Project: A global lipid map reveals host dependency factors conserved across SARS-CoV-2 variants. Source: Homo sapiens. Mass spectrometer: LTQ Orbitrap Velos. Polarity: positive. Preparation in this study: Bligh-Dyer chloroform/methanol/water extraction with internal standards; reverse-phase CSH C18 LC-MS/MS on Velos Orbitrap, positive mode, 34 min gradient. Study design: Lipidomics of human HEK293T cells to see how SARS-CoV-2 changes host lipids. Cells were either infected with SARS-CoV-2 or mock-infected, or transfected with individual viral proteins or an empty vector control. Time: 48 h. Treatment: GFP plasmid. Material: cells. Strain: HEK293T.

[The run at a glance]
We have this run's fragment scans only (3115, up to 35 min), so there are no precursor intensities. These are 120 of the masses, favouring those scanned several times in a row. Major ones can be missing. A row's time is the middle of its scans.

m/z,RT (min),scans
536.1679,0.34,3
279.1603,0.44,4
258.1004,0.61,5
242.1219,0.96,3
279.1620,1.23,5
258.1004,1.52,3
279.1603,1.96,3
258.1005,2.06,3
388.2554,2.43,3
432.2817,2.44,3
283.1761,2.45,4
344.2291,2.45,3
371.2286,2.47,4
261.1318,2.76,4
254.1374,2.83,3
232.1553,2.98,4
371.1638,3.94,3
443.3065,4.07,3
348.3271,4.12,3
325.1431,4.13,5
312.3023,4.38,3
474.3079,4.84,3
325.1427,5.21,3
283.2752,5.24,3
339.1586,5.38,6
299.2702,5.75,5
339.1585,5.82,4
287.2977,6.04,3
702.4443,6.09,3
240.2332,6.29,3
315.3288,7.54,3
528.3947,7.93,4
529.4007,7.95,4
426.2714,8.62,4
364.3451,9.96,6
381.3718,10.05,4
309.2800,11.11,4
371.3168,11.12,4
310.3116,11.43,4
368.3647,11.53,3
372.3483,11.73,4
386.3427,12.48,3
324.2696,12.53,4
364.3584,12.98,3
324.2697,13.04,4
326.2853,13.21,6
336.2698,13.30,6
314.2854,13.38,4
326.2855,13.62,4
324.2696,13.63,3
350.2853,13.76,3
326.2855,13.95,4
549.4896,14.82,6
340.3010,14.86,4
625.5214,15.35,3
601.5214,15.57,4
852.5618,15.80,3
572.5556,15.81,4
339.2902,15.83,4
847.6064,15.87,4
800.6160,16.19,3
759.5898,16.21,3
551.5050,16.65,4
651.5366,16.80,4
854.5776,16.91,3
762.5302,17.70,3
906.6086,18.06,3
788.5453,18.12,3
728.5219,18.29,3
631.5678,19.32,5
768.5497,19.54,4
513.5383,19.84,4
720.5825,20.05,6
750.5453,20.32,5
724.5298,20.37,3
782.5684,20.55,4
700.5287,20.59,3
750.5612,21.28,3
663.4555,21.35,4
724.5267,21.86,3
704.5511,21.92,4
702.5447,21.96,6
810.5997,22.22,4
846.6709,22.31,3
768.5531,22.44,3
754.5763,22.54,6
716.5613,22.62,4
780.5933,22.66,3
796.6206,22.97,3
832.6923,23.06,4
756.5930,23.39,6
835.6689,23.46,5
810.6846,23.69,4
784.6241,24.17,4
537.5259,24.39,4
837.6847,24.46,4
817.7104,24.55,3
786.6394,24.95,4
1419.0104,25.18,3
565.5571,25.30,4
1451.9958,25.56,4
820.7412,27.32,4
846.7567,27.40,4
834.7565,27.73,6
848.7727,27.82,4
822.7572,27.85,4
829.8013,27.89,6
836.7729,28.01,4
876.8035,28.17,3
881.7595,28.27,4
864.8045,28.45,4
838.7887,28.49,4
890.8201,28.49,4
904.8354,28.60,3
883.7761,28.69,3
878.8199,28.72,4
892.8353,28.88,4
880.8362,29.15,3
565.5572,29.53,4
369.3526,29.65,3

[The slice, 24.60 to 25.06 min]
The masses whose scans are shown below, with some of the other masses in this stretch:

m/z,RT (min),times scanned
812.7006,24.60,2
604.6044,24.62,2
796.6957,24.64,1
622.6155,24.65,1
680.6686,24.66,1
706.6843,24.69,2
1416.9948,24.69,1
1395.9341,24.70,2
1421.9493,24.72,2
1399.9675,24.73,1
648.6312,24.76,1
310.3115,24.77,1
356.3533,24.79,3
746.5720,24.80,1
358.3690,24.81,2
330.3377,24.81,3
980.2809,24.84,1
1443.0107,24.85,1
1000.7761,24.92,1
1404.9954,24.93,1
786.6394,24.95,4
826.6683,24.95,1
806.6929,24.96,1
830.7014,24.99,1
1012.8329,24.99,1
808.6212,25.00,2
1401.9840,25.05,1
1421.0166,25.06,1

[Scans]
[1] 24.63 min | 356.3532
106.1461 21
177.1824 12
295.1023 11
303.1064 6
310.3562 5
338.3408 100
Ion formula probably C22H46NO2+.

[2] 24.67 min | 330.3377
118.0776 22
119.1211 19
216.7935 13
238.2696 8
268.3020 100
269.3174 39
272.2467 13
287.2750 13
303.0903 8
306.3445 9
The ion is C20H44NO2+.

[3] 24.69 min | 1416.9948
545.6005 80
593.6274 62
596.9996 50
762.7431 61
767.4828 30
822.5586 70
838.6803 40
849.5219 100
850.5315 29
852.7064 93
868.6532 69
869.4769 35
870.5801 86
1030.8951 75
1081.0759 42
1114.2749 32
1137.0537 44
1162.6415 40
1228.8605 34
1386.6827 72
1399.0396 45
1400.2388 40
Ion formula probably C77H144NO17P2+. Much of the strong signal is not assigned to this ion.

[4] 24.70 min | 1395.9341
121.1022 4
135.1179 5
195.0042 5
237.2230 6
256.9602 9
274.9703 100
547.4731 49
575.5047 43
Ion C75H138NaO17P2+, likely [M+Na]+ of C75H138O17P2; structure open. Estimated probability 0.80.

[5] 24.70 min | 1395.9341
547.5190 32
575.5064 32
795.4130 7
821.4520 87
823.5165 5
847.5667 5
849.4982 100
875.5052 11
Ion formula probably C75H138NaO17P2+. This scan alone may not settle the call. Much of the strong signal is not assigned to this ion.

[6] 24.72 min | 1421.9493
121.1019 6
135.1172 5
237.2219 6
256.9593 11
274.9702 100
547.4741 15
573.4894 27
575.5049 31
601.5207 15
A weak lead: CL 68:5, C77H140O17P2, [M+Na]+. This ion alone may not settle the call. Estimated probability 0.60.

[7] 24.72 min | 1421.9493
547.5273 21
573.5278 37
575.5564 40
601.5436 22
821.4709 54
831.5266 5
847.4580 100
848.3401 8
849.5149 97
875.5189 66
Ion formula probably C77H140NaO17P2+. This ion alone may not settle the call. Much of the strong signal is not assigned to this ion.

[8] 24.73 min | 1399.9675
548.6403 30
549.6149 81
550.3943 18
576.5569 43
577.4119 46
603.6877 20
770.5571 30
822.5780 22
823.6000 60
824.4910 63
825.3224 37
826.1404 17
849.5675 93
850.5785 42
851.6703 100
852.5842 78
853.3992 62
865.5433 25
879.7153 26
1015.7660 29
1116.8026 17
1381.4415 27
Comes out with scan 6, and together they fit one molecule, C77H140O17P2, as [M+Na]+ there and [M+H]+ here. So this ion is probably C77H141O17P2+.

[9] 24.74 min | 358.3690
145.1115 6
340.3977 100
Ion formula probably C22H48NO2+. Much of the strong signal is not assigned to this ion.

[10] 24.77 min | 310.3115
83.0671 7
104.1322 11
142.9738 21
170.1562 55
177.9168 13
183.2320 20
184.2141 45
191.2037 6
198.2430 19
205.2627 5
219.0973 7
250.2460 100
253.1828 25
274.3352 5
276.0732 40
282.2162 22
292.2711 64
Ion formula probably C20H40NO+. This scan alone may not settle the call. Much of the strong signal is not assigned to this ion.

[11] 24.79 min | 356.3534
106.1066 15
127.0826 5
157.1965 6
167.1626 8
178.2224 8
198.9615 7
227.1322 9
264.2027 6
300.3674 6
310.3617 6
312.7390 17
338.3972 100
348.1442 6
The ion is C22H46NO2+. Much of the strong signal is not assigned to this ion.

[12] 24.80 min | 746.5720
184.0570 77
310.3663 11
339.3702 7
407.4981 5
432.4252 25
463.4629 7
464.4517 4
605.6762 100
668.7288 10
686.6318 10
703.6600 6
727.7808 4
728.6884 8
Ion formula probably C41H81NO8P+. This scan alone may not settle the call.

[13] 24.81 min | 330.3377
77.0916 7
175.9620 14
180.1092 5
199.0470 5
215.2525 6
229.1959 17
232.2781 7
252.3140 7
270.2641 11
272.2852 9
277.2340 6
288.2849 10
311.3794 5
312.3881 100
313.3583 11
The ion is C20H44NO2+. Much of the strong signal is not assigned to this ion.

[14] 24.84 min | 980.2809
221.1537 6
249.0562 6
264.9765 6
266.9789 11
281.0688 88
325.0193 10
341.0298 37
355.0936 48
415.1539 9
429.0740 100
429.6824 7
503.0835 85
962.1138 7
Reads as siloxane background ion. This scan alone may not settle the call. Estimated probability 0.93.

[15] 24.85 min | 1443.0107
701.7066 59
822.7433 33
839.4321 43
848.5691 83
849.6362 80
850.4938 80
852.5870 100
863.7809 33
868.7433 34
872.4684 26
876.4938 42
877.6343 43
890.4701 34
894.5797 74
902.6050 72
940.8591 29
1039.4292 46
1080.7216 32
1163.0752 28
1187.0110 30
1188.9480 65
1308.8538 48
Ion formula probably C79H146NO17P2+. Much of the strong signal is not assigned to this ion.

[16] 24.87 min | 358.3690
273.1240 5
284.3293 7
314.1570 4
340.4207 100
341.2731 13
Ion formula probably C22H48NO2+. Much of the strong signal is not assigned to this ion.

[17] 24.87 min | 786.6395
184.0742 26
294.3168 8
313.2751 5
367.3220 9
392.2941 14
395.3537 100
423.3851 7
Peaks explained: 423.3851 C27H51O3+, 395.3537 C25H47O3+, 392.2941 C20H43NO4P+, 367.3220 C23H43O3+, 294.3168 C20H40N+, 184.0742 C5H15NO4P+. A weak lead: PE O-40:2, C45H88NO7P, [M+H]+. Estimated probability 0.55.

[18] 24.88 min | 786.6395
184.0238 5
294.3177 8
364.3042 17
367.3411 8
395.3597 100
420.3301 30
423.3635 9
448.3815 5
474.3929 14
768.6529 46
The ion is C45H89NO7P+. This scan alone may not settle the call. Much of the strong signal is not assigned to this ion.

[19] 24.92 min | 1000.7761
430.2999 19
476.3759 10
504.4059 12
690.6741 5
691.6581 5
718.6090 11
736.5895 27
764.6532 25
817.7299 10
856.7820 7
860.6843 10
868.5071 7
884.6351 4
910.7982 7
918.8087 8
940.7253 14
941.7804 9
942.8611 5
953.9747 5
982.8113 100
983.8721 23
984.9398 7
Ion formula probably C60H107NO8P+. This scan alone may not settle the call.

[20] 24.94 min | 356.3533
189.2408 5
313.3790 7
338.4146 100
The ion is C22H46NO2+. Much of the strong signal is not assigned to this ion.

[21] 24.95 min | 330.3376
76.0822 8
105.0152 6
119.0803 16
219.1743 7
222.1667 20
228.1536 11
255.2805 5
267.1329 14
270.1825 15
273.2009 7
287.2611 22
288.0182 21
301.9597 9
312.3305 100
Ion formula probably C20H44NO2+. Much of the strong signal is not assigned to this ion.

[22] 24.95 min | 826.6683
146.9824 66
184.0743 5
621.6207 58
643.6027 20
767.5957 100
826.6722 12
Neutral losses: C3H9N to 767.5957. Ion C46H94NNaO7P+, likely [M+Na]+ of C46H94NO7P; structure open. Estimated probability 0.78. Likely class: Glycerophospholipids.

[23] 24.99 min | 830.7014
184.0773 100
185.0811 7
Likely the lipid PC O-40:1 (C48H96NO7P, [M+H]+). This scan alone may not settle the call. Estimated probability 0.82.

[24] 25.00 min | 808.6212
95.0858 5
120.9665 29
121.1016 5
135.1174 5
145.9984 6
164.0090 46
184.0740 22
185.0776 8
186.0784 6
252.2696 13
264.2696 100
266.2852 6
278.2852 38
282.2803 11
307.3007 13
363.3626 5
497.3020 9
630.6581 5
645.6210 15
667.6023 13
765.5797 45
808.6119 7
Comes out with scan 17, and together they fit one molecule, C45H88NO7P, as [M+H]+ there and [M+Na]+ here. Going by this scan only: Neutral losses: C2H8NO4P to 667.6023. Ion formula probably C47H87NO7P+. This scan alone may not settle the call. Estimated probability 0.73.

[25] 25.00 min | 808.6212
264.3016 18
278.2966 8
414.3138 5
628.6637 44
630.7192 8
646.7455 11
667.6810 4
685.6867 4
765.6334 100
Comes out with scan 17, and together they fit one molecule, C45H88NO7P, as [M+H]+ there and [M+Na]+ here. Without that clue: Ion formula probably C47H87NO7P+. This scan alone may not settle the call. Much of the strong signal is not assigned to this ion.

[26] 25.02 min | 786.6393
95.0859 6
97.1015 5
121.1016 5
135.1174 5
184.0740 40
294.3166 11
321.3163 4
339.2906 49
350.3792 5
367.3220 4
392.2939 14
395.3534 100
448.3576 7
Assigned ions: 395.3534 C25H47O3+, 392.2939 C20H43NO4P+, 339.2906 C21H39O3+, 184.0740 C5H15NO4P+. A weak lead: PE O-40:2, C45H88NO7P, [M+H]+. Estimated probability 0.62.

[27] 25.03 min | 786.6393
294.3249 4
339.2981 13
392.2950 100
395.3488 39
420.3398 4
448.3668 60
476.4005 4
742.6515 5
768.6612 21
The ion is C45H89NO7P+. This scan alone may not settle the call.

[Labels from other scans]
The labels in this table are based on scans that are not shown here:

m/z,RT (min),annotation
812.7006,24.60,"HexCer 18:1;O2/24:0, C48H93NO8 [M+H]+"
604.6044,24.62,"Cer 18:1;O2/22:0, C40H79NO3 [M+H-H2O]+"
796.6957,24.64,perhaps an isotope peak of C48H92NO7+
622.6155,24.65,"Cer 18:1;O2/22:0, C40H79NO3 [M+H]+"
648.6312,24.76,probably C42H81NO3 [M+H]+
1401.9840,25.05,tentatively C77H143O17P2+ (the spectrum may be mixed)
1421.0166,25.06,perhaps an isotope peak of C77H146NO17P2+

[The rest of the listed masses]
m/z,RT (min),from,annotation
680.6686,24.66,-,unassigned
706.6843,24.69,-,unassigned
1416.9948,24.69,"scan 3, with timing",probably [M+NH4]+ of the molecule that gives 1421.9493 (tentatively CL 68:5)
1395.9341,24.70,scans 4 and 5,probably C75H138O17P2 [M+Na]+
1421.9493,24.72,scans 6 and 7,"tentatively CL 68:5, C77H140O17P2 [M+Na]+"
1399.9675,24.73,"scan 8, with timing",probably [M+H]+ of the molecule that gives 1421.9493 (tentatively CL 68:5)
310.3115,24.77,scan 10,tentatively C20H40NO+ (the spectrum may be mixed)
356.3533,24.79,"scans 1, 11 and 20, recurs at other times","tentatively C22H46NO2+ (perhaps background, or a peak's tail)"
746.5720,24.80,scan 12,tentatively C41H81NO8P+
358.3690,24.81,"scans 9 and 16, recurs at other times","tentatively C22H48NO2+ (the spectrum may be mixed) (perhaps background, or a peak's tail)"
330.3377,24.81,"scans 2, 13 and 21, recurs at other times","probably C20H44NO2+ (perhaps background, or a peak's tail)"
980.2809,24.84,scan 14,probably a siloxane background ion
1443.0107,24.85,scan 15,tentatively C79H146NO17P2+ (the spectrum may be mixed)
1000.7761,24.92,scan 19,tentatively C60H107NO8P+
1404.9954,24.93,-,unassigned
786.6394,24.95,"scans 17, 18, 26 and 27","tentatively PE O-40:2, C45H88NO7P [M+H]+"
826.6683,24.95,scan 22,probably C46H94NO7P [M+Na]+
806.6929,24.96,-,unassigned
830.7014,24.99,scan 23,"likely PC O-40:1, C48H96NO7P [M+H]+"
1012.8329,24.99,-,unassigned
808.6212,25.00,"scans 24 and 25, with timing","tentatively C47H87NO7P+, though it may just be [M+Na]+ of the molecule that gives 786.6394 (tentatively PE O-40:2)"

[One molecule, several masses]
- At 24.72 min, 3 masses probably come from one molecule, tentatively CL 68:5 (C77H140O17P2): 1421.9493 [M+Na]+, 1399.9675 [M+H]+ and 1416.9948 [M+NH4]+.